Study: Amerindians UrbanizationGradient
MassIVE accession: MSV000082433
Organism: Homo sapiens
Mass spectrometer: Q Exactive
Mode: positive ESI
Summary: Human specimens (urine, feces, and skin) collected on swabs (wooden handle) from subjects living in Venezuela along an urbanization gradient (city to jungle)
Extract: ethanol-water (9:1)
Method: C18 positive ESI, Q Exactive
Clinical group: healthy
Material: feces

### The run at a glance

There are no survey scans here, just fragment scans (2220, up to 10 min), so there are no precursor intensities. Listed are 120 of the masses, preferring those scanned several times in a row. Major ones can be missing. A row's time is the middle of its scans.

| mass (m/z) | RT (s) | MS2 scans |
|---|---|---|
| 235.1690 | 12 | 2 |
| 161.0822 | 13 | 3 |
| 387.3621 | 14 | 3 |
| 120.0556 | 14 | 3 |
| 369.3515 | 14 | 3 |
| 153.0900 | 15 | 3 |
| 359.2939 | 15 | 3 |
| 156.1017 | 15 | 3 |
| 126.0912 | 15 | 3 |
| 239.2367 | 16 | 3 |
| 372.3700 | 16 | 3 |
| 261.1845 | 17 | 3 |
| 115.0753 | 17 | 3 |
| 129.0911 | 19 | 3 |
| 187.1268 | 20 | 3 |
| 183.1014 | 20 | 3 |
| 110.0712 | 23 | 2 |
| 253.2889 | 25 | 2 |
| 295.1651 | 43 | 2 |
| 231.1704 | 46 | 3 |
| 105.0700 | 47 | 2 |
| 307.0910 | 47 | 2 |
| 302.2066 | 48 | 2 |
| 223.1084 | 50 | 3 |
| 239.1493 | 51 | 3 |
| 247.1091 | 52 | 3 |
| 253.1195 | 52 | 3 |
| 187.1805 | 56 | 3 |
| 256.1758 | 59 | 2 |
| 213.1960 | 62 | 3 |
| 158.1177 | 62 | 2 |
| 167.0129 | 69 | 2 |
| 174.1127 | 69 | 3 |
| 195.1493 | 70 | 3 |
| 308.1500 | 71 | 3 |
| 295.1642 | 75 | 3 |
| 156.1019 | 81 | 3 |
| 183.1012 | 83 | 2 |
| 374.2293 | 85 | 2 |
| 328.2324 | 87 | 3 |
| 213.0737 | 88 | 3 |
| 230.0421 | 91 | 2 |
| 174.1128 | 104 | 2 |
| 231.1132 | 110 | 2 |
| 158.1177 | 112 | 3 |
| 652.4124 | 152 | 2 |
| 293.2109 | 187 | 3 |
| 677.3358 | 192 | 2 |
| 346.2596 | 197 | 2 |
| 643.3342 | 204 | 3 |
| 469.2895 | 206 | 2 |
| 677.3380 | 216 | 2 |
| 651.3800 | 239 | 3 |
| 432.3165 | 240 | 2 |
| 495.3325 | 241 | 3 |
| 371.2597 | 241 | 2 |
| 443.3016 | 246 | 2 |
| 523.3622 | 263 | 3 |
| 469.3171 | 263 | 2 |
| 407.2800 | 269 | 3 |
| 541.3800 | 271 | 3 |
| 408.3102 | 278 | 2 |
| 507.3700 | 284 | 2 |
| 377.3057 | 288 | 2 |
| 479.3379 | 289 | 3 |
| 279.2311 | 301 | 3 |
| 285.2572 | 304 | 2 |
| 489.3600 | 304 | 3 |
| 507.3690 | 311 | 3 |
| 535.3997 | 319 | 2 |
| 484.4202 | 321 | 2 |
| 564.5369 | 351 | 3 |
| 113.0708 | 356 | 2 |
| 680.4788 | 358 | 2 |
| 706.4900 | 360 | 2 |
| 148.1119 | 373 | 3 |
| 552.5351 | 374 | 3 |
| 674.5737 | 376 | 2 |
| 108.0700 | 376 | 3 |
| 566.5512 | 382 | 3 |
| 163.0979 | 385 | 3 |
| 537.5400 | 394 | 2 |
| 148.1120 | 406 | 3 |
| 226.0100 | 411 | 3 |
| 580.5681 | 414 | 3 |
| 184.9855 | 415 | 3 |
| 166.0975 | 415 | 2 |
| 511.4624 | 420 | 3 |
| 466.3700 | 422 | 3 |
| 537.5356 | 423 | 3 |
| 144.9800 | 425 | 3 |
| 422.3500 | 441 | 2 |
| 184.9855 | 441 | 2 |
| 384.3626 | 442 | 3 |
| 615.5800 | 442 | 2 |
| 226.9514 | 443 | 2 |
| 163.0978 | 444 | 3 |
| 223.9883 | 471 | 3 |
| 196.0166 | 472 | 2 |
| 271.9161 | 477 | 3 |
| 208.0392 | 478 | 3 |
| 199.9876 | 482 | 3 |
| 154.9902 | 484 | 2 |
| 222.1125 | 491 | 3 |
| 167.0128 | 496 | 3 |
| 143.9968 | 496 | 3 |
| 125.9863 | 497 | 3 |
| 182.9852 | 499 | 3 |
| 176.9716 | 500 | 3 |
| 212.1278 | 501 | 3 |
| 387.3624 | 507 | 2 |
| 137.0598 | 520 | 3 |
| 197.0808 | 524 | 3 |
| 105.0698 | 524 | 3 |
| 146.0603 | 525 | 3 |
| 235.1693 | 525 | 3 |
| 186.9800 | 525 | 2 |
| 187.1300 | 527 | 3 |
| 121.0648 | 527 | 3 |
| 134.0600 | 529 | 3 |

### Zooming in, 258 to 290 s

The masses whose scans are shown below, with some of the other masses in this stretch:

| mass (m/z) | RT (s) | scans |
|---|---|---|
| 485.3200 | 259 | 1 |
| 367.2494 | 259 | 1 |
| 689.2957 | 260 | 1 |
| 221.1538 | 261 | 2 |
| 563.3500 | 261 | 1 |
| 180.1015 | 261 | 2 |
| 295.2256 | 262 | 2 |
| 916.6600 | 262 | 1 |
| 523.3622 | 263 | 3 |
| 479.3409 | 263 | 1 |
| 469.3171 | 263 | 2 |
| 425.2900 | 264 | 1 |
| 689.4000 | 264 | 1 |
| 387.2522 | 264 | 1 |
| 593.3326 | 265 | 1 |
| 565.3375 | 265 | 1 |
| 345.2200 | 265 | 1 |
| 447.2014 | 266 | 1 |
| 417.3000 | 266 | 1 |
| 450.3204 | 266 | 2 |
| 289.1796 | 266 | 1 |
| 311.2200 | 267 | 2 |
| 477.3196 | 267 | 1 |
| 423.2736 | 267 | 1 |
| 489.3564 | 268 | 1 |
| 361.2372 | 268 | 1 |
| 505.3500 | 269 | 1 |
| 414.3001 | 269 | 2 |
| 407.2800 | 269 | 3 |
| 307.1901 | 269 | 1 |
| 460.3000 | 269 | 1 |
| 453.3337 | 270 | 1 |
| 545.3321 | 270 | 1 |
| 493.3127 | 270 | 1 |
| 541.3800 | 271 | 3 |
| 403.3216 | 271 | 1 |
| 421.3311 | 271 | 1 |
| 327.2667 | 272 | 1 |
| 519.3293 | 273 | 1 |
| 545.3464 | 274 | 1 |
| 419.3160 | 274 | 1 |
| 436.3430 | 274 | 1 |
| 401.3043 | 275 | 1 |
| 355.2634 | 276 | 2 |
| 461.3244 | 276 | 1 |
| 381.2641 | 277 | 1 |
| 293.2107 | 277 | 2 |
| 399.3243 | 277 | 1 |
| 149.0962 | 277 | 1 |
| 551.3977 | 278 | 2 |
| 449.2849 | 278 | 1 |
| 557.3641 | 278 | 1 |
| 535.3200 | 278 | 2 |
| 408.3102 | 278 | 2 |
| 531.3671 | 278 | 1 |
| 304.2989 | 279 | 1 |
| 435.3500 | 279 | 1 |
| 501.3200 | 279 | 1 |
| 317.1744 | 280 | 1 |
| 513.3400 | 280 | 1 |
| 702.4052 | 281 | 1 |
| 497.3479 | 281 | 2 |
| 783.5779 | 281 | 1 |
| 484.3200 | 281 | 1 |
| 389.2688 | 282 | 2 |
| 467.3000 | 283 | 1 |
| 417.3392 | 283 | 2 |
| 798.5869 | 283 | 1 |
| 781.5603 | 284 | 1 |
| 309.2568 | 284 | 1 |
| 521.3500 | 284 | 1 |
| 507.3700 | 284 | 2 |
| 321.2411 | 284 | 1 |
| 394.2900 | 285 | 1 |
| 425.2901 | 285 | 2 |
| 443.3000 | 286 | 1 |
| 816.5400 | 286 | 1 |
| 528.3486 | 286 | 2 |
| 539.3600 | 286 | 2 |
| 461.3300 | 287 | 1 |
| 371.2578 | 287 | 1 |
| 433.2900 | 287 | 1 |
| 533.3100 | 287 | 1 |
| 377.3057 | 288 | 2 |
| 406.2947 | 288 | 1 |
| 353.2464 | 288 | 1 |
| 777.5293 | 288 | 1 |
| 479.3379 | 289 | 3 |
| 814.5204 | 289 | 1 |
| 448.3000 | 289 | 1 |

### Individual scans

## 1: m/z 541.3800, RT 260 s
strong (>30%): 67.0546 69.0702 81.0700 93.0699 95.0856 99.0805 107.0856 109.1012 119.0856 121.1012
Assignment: Small ions: 119.0856 C9H11+, 109.1012 C8H13+, 107.0856 C8H11+, 95.0856 C7H11+, 93.0699 C7H9+, 81.0700 C6H9+, 69.0702 C5H9+, 67.0546 C5H7+. No confident formula. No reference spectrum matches.

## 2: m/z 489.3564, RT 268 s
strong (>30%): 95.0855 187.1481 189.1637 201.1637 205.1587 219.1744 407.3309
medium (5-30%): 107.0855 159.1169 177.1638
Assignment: euscaphic acid, CC1CCC2(C(=O)O)CCC3(C)C(=CCC4C5(C)CC(O)C(O)C(C)(C)C5CCC43C)C2C1(C)O or a close isomer (C30H48O5, [M+H]+). Likely class: Prenol lipids.
Peak assignments: 95.0855: C7H11+; 107.0855: C8H11+; 159.1169: C12H15+; 177.1638: C13H21+; 187.1481: C14H19+; 189.1637: C14H21+; 201.1637: C15H21+; 205.1587: C14H21O+; 219.1744: C15H23O+; 407.3309: C29H43O+
Structure candidates for C30H48O5 [M+H]+, most likely first: euscaphic acid, CC1CCC2(C(=O)O)CCC3(C)C(=CCC4C5(C)CC(O)C(O)C(C)(C)C5CCC43C)C2C1(C)O: 0.48; arjunic acid, CC1(C)CCC2(C(=O)O)CCC3(C)C(=CCC4C5(C)CC(O)C(O)C(C)(C)C5CCC43C)C2C1O: 0.07; CC(C(=O)O)C1(O)CCC2C3=CCC4C5(C)CC(O)C(O)C(C)(C)C5CCC4(C)C3(C)CCC21C: 0.04; CC1(C)CCC2(C(=O)O)CCC3(C)C(=CCC4C5(C)CC(O)C(O)C(C)(C)C5CCC43C)C2(O)C1: 0.04; not listed: 0.37

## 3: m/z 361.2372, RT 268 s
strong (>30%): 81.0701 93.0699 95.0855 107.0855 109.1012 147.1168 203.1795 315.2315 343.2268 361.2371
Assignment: Ion formula C22H33O4+; adduct and structure open.
Peak assignments: 81.0701: C6H9+; 93.0699: C7H9+; 95.0855: C7H11+; 107.0855: C8H11+; 109.1012: C8H13+; 147.1168: C11H15+; 203.1795: C15H23+; 315.2315: C21H31O2+; 343.2268: C22H31O3+; 361.2371: precursor

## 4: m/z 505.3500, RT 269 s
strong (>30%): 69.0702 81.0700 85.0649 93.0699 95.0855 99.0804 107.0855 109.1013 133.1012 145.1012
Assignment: Ion formula C30H49O6+; adduct and structure open.
Peak assignments: 69.0702: C5H9+; 81.0700: C6H9+; 85.0649: C5H9O+; 93.0699: C7H9+; 95.0855: C7H11+; 99.0804: C6H11O+; 107.0855: C8H11+; 109.1013: C8H13+; 133.1012: C10H13+; 145.1012: C11H13+

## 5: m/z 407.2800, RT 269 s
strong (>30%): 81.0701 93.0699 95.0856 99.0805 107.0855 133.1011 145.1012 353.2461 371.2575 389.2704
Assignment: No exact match. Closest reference: cholic acid, CC(CCC(=O)O)C1CCC2C3C(O)CC4CC(O)CCC4(C)C3CC(O)C12C ([M+H-H2O]+ 391.2843), shifted by +15.9949 (+O). That gives C24H39O5+. Likely change: an extra oxygen (hydroxylated or oxidized form). The scaffold is a hypothesis.
Peak assignments: 81.0701: C6H9+; 93.0699: C7H9+; 95.0856: C7H11+; 99.0805: C6H11O+; 107.0855: C8H11+; 133.1011: C10H13+; 145.1012: C11H13+; 353.2461: C24H33O2+; 371.2575: C24H35O3+; 389.2704: C24H37O4+

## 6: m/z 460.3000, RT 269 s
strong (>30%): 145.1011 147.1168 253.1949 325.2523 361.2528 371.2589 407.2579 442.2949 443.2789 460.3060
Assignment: Small ions: 147.1168 C11H15+, 145.1011 C11H13+. No confident formula. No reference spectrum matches.

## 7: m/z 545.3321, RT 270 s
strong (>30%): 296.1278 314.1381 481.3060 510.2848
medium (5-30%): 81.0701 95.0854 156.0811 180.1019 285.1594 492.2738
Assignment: Small ions: 156.0811 C11H10N+, 95.0854 C7H11+, 81.0701 C6H9+. Candidate ion formulas, none certain: C29H45N4O6+, score 0.19. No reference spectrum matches.

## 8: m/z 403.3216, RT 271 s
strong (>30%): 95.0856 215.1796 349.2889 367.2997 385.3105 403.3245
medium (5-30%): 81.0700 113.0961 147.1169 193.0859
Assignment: Ion formula C26H43O3+; adduct and structure open. Likely class: Steroids and steroid derivatives.
Peak assignments: 81.0700: C6H9+; 95.0856: C7H11+; 113.0961: C7H13O+; 147.1169: C11H15+; 193.0859: C11H13O3+; 215.1796: C16H23+; 349.2889: C26H37+; 367.2997: C26H39O+; 385.3105: C26H41O2+; 403.3245: precursor

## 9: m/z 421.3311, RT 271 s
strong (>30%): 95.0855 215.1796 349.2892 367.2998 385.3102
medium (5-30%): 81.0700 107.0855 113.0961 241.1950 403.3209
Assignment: Ion formula C26H45O4+; adduct and structure open. Likely class: Steroids and steroid derivatives.
Peak assignments: 81.0700: C6H9+; 95.0855: C7H11+; 107.0855: C8H11+; 113.0961: C7H13O+; 215.1796: C16H23+; 349.2892: C26H37+; 367.2998: C26H39O+; 385.3102: C26H41O2+; 403.3209: C26H43O3+

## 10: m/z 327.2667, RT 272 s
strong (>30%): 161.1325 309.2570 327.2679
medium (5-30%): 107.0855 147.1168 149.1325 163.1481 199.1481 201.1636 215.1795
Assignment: Ion formula C23H35O+; adduct and structure open. Likely class: Steroids and steroid derivatives.
Peak assignments: 107.0855: C8H11+; 147.1168: C11H15+; 149.1325: C11H17+; 161.1325: C12H17+; 163.1481: C12H19+; 199.1481: C15H19+; 201.1636: C15H21+; 215.1795: C16H23+; 309.2570: C23H33+; 327.2679: precursor

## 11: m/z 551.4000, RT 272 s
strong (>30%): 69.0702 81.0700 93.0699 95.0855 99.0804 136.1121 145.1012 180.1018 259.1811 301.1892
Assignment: Small ions: 145.1012 C11H13+, 136.1121 C9H14N+, 95.0855 C7H11+, 93.0699 C7H9+, 81.0700 C6H9+, 69.0702 C5H9+. No confident formula. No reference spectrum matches.

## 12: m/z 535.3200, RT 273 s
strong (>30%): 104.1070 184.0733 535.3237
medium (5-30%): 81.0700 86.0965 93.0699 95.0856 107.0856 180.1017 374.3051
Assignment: Small ions: 107.0856 C8H11+, 104.1070 C5H14NO+, 95.0856 C7H11+, 93.0699 C7H9+, 86.0965 C5H12N+, 81.0700 C6H9+. No confident formula. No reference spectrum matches.

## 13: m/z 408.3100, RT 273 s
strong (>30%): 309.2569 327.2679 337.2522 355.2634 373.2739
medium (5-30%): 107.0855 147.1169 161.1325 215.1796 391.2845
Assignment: [M+NH4]+ of C24H38O4. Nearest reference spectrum 12-Ketolithocholic acid, CC(CCC(=O)O)C1CCC2C3CCC4CC(O)CCC4(C)C3CC(=O)C12C; the fit is partial, so an isomer is as likely. Compound class: Steroids and steroid derivatives.
Peak assignments: 107.0855: C8H11+; 147.1169: C11H15+; 161.1325: C12H17+; 215.1796: C16H23+; 309.2569: C23H33+; 337.2522: C24H33O+; 355.2634: C24H35O2+; 373.2739: C24H37O3+; 391.2845: C24H39O4+

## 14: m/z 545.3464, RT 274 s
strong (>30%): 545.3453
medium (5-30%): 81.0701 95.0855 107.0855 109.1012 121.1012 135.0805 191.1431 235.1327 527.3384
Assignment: Tentative composition C32H49O7+.
Peak assignments: 81.0701: C6H9+; 95.0855: C7H11+; 107.0855: C8H11+; 109.1012: C8H13+; 135.0805: C9H11O+; 191.1431: C13H19O+; 235.1327: C14H19O3+; 527.3384: C32H47O6+; 545.3453: precursor

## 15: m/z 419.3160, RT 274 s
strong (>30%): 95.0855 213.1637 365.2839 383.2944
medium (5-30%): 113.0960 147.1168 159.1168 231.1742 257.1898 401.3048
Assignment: Level 3: related to the [M+H-2H2O]+ ion of 5beta-Bufol, CC(CCCC(C)(O)CO)C1CCC2C3C(O)CC4CC(O)CCC4(C)C3CC(O)C12C, with +O -CH2 (+1.9793 Da). Ion formula C26H43O4+. The scaffold is a hypothesis.
Peak assignments: 95.0855: C7H11+; 147.1168: C11H15+; 159.1168: C12H15+; 213.1637: C16H21+; 257.1898: C18H25O+; 365.2839: C26H37O+; 383.2944: C26H39O2+; 401.3048: C26H41O3+

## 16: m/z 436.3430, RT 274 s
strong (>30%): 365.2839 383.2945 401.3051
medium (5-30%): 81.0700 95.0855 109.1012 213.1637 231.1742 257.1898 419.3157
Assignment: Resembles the [M+NH4]+ spectrum of 12-Ketolithocholic acid (CC(CCC(=O)O)C1CCC2C3CCC4CC(O)CCC4(C)C3CC(=O)C12C, m/z 408.3108); the precursor differs by +C2H4. That gives C26H42O4 ([M+NH4]+). The scaffold is a hypothesis.
Peak assignments: 81.0700: C6H9+; 95.0855: C7H11+; 109.1012: C8H13+; 213.1637: C16H21+; 365.2839: C26H37O+; 383.2945: C26H39O2+; 401.3051: C26H41O3+; 419.3157: C26H43O4+

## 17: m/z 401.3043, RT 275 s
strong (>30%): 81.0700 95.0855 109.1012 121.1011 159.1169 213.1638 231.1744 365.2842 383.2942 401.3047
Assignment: Comes out with scan 16, and together they fit one molecule, C26H42O4, as [M+NH4]+ there and [M+H-H2O]+ here. So this ion is probably C26H41O3+.
Peak assignments: 81.0700: C6H9+; 95.0855: C7H11+; 109.1012: C8H13+; 159.1169: C12H15+; 213.1638: C16H21+; 365.2842: C26H37O+; 383.2942: C26H39O2+; 401.3047: precursor

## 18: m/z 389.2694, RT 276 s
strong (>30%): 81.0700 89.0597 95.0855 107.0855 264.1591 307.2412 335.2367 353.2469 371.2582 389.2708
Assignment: Ion C24H37O4+, likely [M+H]+ of C24H36O4; structure open. Likely class: Steroids and steroid derivatives.
Peak assignments: 81.0700: C6H9+; 95.0855: C7H11+; 107.0855: C8H11+; 307.2412: C23H31+; 335.2367: C24H31O+; 353.2469: C24H33O2+; 371.2582: C24H35O3+; 389.2708: precursor
Structure candidates for C24H36O4 [M+H]+, most likely first: 3,12-Diketocholanic acid, CC(CCC(=O)O)C1CCC2C3CCC4CC(=O)CCC4(C)C3CC(=O)C12C: 0.34; 7alpha-hydroxy-3-oxochol-4-en-24-oate, CC(CCC(=O)O)C1CCC2C3C(O)CC4=CC(=O)CCC4(C)C3CCC12C: 0.08; 3,6-Diketocholanic acid, CC(CCC(=O)O)C1CCC2C3CC(=O)C4CC(=O)CCC4(C)C3CCC12C: 0.04; CC(CCC(=O)O)C1CC(=O)C2=C3CCC4CC(O)CCC4(C)C3CCC21C: 0.04; not listed: 0.50

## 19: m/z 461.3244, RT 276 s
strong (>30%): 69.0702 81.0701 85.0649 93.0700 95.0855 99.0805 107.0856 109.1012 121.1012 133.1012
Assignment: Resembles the [M+H-H2O]+ spectrum of alisol A 24-acetate (CC(=O)OC(C(O)CC(C)C1=C2CC(O)C3C4(C)CCC(=O)C(C)(C)C4CCC3(C)C2(C)CC1)C(C)(C)O, m/z 515.3731); the precursor differs by -C4H6. Ion formula C28H45O5+. The scaffold is a hypothesis.
Peak assignments: 69.0702: C5H9+; 81.0701: C6H9+; 93.0700: C7H9+; 95.0855: C7H11+; 107.0856: C8H11+; 109.1012: C8H13+; 133.1012: C10H13+

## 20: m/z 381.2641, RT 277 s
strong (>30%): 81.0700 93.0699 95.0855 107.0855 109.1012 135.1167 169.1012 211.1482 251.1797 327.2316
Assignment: Ion C22H37O5+, likely [M+H]+ of C22H36O5; structure open.
Peak assignments: 81.0700: C6H9+; 93.0699: C7H9+; 95.0855: C7H11+; 107.0855: C8H11+; 109.1012: C8H13+; 135.1167: C10H15+; 169.1012: C13H13+; 251.1797: C19H23+; 327.2316: C22H31O2+

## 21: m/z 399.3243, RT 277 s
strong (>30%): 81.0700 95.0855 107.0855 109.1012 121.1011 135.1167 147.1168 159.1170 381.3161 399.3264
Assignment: Ion formula C27H43O2+; adduct and structure open. Likely class: Steroids and steroid derivatives.
Peak assignments: 81.0700: C6H9+; 95.0855: C7H11+; 107.0855: C8H11+; 109.1012: C8H13+; 135.1167: C10H15+; 147.1168: C11H15+; 159.1170: C12H15+; 381.3161: C27H41O+; 399.3264: precursor

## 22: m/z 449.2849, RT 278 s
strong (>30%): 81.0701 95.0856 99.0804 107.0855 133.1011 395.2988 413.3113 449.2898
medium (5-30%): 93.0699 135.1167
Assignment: Small ions: 135.1167 C10H15+, 133.1011 C10H13+, 107.0855 C8H11+, 95.0856 C7H11+, 93.0699 C7H9+, 81.0701 C6H9+. Candidate ion formulas, none certain: C21H41N2O8+, score 0.13. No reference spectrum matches.

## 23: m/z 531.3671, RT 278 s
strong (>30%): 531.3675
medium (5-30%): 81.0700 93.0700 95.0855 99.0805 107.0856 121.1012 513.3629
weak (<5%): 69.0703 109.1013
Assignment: Ion formula C32H51O6+; adduct and structure open.
Peak assignments: 69.0703: C5H9+; 81.0700: C6H9+; 93.0700: C7H9+; 95.0855: C7H11+; 99.0805: C6H11O+; 107.0856: C8H11+; 109.1013: C8H13+; 531.3675: precursor

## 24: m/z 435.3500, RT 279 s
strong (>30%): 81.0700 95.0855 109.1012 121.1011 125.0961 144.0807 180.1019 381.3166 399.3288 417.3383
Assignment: [M+H-H2O]+ of C27H48O5; probably Latimerol, CC(CCCC(CO)CO)C1CCC2C3C(O)CC4CC(O)CCC4(C)C3CC(O)C12C or a near isomer. Likely class: Steroids and steroid derivatives.
Peak assignments: 81.0700: C6H9+; 95.0855: C7H11+; 109.1012: C8H13+; 125.0961: C8H13O+; 381.3166: C27H41O+; 417.3383: C27H45O3+

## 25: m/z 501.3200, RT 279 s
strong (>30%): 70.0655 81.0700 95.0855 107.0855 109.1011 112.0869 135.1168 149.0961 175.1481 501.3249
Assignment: Small ions: 135.1168 C10H15+, 109.1011 C8H13+, 107.0855 C8H11+, 95.0855 C7H11+, 81.0700 C6H9+, 70.0655 C4H8N+. Candidate ion formulas, none certain: C25H45N2O8+, score 0.27. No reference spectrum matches.

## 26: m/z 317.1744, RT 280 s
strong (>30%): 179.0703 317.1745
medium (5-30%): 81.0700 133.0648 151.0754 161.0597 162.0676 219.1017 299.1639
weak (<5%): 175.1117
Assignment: Ion formula C19H25O4+; adduct and structure open.
Peak assignments: 81.0700: C6H9+; 133.0648: C9H9O+; 151.0754: C9H11O2+; 161.0597: C10H9O2+; 175.1117: C12H15O+; 179.0703: C10H11O3+; 219.1017: C13H15O3+; 299.1639: C19H23O3+; 317.1745: precursor

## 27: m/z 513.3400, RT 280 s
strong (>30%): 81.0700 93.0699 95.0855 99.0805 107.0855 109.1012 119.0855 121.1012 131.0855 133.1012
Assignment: Small ions: 133.1012 C10H13+, 131.0855 C10H11+, 119.0855 C9H11+, 109.1012 C8H13+, 107.0855 C8H11+, 95.0855 C7H11+, 93.0699 C7H9+, 81.0700 C6H9+. Candidate ion formulas, none certain: C28H49O8+, score 0.29. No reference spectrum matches. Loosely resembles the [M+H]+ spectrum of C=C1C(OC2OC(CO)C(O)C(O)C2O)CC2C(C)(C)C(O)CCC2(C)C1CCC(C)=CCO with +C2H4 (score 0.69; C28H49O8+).

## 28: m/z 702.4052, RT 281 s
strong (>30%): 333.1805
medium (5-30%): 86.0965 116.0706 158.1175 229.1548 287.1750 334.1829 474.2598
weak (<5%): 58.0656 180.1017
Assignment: Small ions: 116.0706 C5H10NO2+, 86.0965 C5H12N+. No confident formula. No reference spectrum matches.

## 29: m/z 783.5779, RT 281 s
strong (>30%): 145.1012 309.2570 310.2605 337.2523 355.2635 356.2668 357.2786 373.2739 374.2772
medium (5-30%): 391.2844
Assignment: Tentative composition C48H79O8+.
Peak assignments: 145.1012: C11H13+; 309.2570: C23H33+; 337.2523: C24H33O+; 355.2635: C24H35O2+; 357.2786: C24H37O2+; 373.2739: C24H37O3+; 391.2844: C24H39O4+
Structure candidates for C48H78O8 [M+H]+, most likely first: CC(CCC(=O)OC1CCC2(C)C(C1)CC(O)C1C2CC(O)C2(C)C(C(C)CCC(=O)O)CCC12)C1CCC2C3CCC4CC(O)CCC4(C)C3CC(O)C12C: 0.29; CC(CCC(=O)O)C1CCC2C3C(O)CC4CC(OC(=O)CCC(C)C5CCC6C7C(O)CC8CC(O)CCC8(C)C7CC(O)C56C)CCC4(C)C3CCC12C: 0.14; CC(CCC(=O)OC1CCC2(C)C(C1)CC(O)C1C2CC(O)C2(C)C(C(C)CCC(=O)O)CCC12)C1CCC2C3C(O)CC4CC(O)CCC4(C)C3CCC12C: 0.04; not listed: 0.53

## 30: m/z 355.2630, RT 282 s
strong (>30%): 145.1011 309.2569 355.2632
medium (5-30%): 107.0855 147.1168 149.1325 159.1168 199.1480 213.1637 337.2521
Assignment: Elutes with scan 13, and the two masses fit one molecule, C24H38O4, as [M+NH4]+ there and [M+H-2H2O]+ here. That would make the ion C24H35O2+.
Peak assignments: 107.0855: C8H11+; 145.1011: C11H13+; 147.1168: C11H15+; 149.1325: C11H17+; 159.1168: C12H15+; 199.1480: C15H19+; 213.1637: C16H21+; 309.2569: C23H33+; 337.2521: C24H33O+; 355.2632: precursor

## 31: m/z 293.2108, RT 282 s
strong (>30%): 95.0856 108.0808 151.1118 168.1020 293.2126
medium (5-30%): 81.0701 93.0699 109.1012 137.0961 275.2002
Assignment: Ion formula C18H29O3+; adduct and structure open. Likely class: Fatty Acyls.
Peak assignments: 81.0701: C6H9+; 93.0699: C7H9+; 95.0856: C7H11+; 109.1012: C8H13+; 137.0961: C9H13O+; 151.1118: C10H15O+; 275.2002: C18H27O2+; 293.2126: precursor

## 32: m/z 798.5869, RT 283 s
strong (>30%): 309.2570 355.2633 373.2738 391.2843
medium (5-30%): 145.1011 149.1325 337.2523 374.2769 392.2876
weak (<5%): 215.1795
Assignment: Elutes with scan 13, and together they fit one molecule, C24H38O4, as [M+NH4]+ there and [2M+NH4]+ here. [2M+NH4]+ of C24H38O4; probably 12-Ketolithocholic acid, CC(CCC(=O)O)C1CCC2C3CCC4CC(O)CCC4(C)C3CC(=O)C12C or a near isomer. Likely class: Steroids and steroid derivatives. This ion alone may not settle the call.
Peak assignments: 145.1011: C11H13+; 149.1325: C11H17+; 215.1795: C16H23+; 309.2570: C23H33+; 337.2523: C24H33O+; 355.2633: C24H35O2+; 373.2738: C24H37O3+; 391.2843: C24H39O4+

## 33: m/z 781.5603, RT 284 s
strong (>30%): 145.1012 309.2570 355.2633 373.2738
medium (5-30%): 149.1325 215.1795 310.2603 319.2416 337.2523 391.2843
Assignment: Appears at about the same time as scan 32, and together they fit one molecule, C24H38O4, as [2M+NH4]+ there and [2M+H]+ here. The ion is then C48H77O8+.
Peak assignments: 145.1012: C11H13+; 149.1325: C11H17+; 215.1795: C16H23+; 309.2570: C23H33+; 319.2416: C24H31+; 337.2523: C24H33O+; 355.2633: C24H35O2+; 373.2738: C24H37O3+; 391.2843: C24H39O4+

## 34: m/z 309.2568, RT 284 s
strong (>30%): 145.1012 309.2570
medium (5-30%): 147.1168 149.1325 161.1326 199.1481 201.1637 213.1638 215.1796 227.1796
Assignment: Ion formula C23H33+; adduct and structure open. May be an in-source fragment.
Peak assignments: 145.1012: C11H13+; 147.1168: C11H15+; 149.1325: C11H17+; 161.1326: C12H17+; 199.1481: C15H19+; 201.1637: C15H21+; 213.1638: C16H21+; 215.1796: C16H23+; 227.1796: C17H23+; 309.2570: precursor

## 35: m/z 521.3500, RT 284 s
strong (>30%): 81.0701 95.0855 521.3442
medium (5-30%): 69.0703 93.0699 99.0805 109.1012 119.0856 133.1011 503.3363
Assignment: Ion formula C30H49O7+; adduct and structure open.
Peak assignments: 69.0703: C5H9+; 81.0701: C6H9+; 93.0699: C7H9+; 95.0855: C7H11+; 99.0805: C6H11O+; 109.1012: C8H13+; 119.0856: C9H11+; 133.1011: C10H13+; 503.3363: C30H47O6+; 521.3442: precursor

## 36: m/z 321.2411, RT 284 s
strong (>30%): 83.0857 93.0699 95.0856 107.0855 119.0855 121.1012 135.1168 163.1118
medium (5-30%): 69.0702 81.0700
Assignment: Ion formula C20H33O3+; adduct and structure open.
Peak assignments: 69.0702: C5H9+; 81.0700: C6H9+; 83.0857: C6H11+; 93.0699: C7H9+; 95.0856: C7H11+; 107.0855: C8H11+; 119.0855: C9H11+; 135.1168: C10H15+; 163.1118: C11H15O+

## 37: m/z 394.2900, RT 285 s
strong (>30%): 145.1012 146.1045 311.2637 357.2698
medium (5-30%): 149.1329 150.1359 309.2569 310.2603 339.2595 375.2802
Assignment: Small ions: 149.1329 C11H17+, 145.1012 C11H13+. No confident formula. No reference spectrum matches.

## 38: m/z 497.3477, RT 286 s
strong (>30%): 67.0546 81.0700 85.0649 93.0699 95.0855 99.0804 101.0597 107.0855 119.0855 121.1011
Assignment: Candidate ion formulas, none certain: C28H49O7+, score 0.59. If right, neutral C28H48O7, [M+H]+. If C28H49O7+: fragment formulas: 119.0855 C9H11+, 107.0855 C8H11+, 101.0597 C5H9O2+, 99.0804 C6H11O+, 95.0855 C7H11+, 93.0699 C7H9+, 85.0649 C5H9O+, 81.0700 C6H9+, 67.0546 C5H7+. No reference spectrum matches.

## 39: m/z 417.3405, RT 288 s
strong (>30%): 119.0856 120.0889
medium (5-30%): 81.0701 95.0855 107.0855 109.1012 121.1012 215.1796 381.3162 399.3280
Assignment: Appears at about the same time as scan 24, and the two masses fit one molecule, C27H48O5, as [M+H-H2O]+ there and [M+H-2H2O]+ here. Going by this scan only: Small ions: 119.0856 C9H11+, 109.1012 C8H13+, 107.0855 C8H11+, 95.0855 C7H11+, 81.0701 C6H9+. No confident formula. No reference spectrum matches.

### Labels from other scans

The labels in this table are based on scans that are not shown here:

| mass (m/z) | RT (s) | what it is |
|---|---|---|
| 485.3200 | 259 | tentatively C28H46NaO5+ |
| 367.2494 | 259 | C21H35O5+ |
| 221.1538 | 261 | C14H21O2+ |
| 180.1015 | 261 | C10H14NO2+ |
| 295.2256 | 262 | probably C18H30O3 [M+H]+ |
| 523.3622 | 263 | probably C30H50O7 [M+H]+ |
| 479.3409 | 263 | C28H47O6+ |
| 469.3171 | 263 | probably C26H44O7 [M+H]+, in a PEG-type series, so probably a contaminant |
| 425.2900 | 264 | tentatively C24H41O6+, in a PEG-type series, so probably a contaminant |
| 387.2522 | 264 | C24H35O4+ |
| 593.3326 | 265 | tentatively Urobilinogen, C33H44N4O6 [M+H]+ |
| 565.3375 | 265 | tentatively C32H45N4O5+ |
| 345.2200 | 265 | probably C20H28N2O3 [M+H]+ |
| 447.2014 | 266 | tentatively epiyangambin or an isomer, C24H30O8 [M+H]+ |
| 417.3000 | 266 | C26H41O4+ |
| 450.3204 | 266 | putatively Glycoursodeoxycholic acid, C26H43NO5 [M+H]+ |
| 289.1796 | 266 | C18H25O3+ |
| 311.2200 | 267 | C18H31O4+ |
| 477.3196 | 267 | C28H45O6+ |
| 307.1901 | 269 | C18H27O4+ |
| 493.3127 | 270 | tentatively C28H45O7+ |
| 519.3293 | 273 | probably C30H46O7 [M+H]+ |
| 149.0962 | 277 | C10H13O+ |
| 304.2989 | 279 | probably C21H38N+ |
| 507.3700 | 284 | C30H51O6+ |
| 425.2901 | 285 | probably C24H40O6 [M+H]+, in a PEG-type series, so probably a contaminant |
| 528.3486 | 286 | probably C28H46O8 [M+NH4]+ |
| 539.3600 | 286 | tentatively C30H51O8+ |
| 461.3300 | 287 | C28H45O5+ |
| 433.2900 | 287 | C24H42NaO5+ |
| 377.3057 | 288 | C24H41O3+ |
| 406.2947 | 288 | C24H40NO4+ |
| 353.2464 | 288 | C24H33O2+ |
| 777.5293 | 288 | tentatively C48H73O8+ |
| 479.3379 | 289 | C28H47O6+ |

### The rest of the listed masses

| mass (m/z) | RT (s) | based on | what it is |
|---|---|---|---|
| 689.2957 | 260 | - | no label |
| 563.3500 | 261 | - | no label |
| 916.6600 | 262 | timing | probably [2M+NH4]+ of the molecule that gives 450.3204 (putatively Glycoursodeoxycholic acid) |
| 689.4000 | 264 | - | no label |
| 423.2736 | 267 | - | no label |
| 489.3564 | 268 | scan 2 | euscaphic acid or an isomer, C30H48O5 [M+H]+ |
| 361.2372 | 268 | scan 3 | C22H33O4+ |
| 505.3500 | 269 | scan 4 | C30H49O6+ |
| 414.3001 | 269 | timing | probably [M+H-2H2O]+ of the molecule that gives 450.3204 (putatively Glycoursodeoxycholic acid) |
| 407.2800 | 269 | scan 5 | C24H39O5+ |
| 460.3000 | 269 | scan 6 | no label |
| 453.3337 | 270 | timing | probably [M+H-2H2O]+ of the molecule that gives 489.3564 (euscaphic acid or an isomer) |
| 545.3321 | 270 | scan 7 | no label |
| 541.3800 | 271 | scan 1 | no label |
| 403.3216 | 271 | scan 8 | C26H43O3+ |
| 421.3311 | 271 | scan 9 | C26H45O4+ |
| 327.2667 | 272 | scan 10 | C23H35O+ |
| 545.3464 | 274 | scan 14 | tentatively C32H49O7+ |
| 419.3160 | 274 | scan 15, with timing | probably [M+H]+ of the molecule that gives 436.3430 (C26H42O4) |
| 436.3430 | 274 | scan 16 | probably C26H42O4 [M+NH4]+ |
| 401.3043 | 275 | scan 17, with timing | probably [M+H-H2O]+ of the molecule that gives 436.3430 (C26H42O4) |
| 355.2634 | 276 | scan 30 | C24H35O2+ |
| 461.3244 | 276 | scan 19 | C28H45O5+ |
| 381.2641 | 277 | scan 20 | probably C22H36O5 [M+H]+, in a PEG-type series, so probably a contaminant |
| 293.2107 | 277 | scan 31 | C18H29O3+ |
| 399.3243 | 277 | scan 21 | C27H43O2+ |
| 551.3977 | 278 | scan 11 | no label |
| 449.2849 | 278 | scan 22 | no label |
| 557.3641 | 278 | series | probably an ethoxylated polymer, one of a series with steps of C2H4O |
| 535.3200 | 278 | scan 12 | no label |
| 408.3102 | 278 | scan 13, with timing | probably [M+NH4]+ of the molecule that gives 798.5869 (likely 12-Ketolithocholic acid or an isomer) |
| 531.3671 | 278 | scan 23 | C32H51O6+ |
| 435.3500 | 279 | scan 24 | likely Latimerol or an isomer, C27H48O5 [M+H-H2O]+ |
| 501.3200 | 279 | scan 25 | no label |
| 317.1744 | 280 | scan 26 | C19H25O4+ |
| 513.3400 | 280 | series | probably an ethoxylated polymer, one of a series with steps of C2H4O |
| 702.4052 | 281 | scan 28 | no label |
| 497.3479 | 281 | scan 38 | no label |
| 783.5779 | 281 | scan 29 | tentatively C48H79O8+ |
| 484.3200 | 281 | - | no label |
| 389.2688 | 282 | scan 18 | probably C24H36O4 [M+H]+ |
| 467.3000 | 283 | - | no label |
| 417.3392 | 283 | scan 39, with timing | probably [M+H-2H2O]+ of the molecule that gives 435.3500 (likely Latimerol or an isomer) |
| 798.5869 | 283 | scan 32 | likely 12-Ketolithocholic acid or an isomer, C24H38O4 [2M+NH4]+ |
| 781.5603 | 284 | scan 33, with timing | probably [2M+H]+ of the molecule that gives 798.5869 (likely 12-Ketolithocholic acid or an isomer) |
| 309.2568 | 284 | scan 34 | probably C23H33+ |
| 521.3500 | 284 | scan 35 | C30H49O7+ |
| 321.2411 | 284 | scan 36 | C20H33O3+ |
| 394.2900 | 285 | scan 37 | no label |
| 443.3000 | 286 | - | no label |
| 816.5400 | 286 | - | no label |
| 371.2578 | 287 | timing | probably [M+H-H2O]+ of the molecule that gives 389.2688 (C24H36O4) |
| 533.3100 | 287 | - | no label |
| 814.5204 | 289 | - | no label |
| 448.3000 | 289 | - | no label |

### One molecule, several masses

- At 266 s, 3 masses probably come from one molecule, putatively Glycoursodeoxycholic acid (C26H43NO5): 450.3204 [M+H]+, 414.3001 [M+H-2H2O]+ and 916.6600 [2M+NH4]+.
- At 268 s, 2 masses probably come from one molecule, euscaphic acid or an isomer (C30H48O5): 489.3564 [M+H]+ and 453.3337 [M+H-2H2O]+.
- At 274 s, 3 masses probably come from one molecule, C26H42O4: 436.3430 [M+NH4]+, 419.3160 [M+H]+ and 401.3043 [M+H-H2O]+.
- At 279 s, 2 masses probably come from one molecule, likely Latimerol or an isomer (C27H48O5): 435.3500 [M+H-H2O]+ and 417.3392 [M+H-2H2O]+.
- At 282 s, 2 masses probably come from one molecule, C24H36O4: 389.2688 [M+H]+ and 371.2578 [M+H-H2O]+.
- At 283 s, 3 masses probably come from one molecule, likely 12-Ketolithocholic acid or an isomer (C24H38O4): 798.5869 [2M+NH4]+, 408.3102 [M+NH4]+ and 781.5603 [2M+H]+.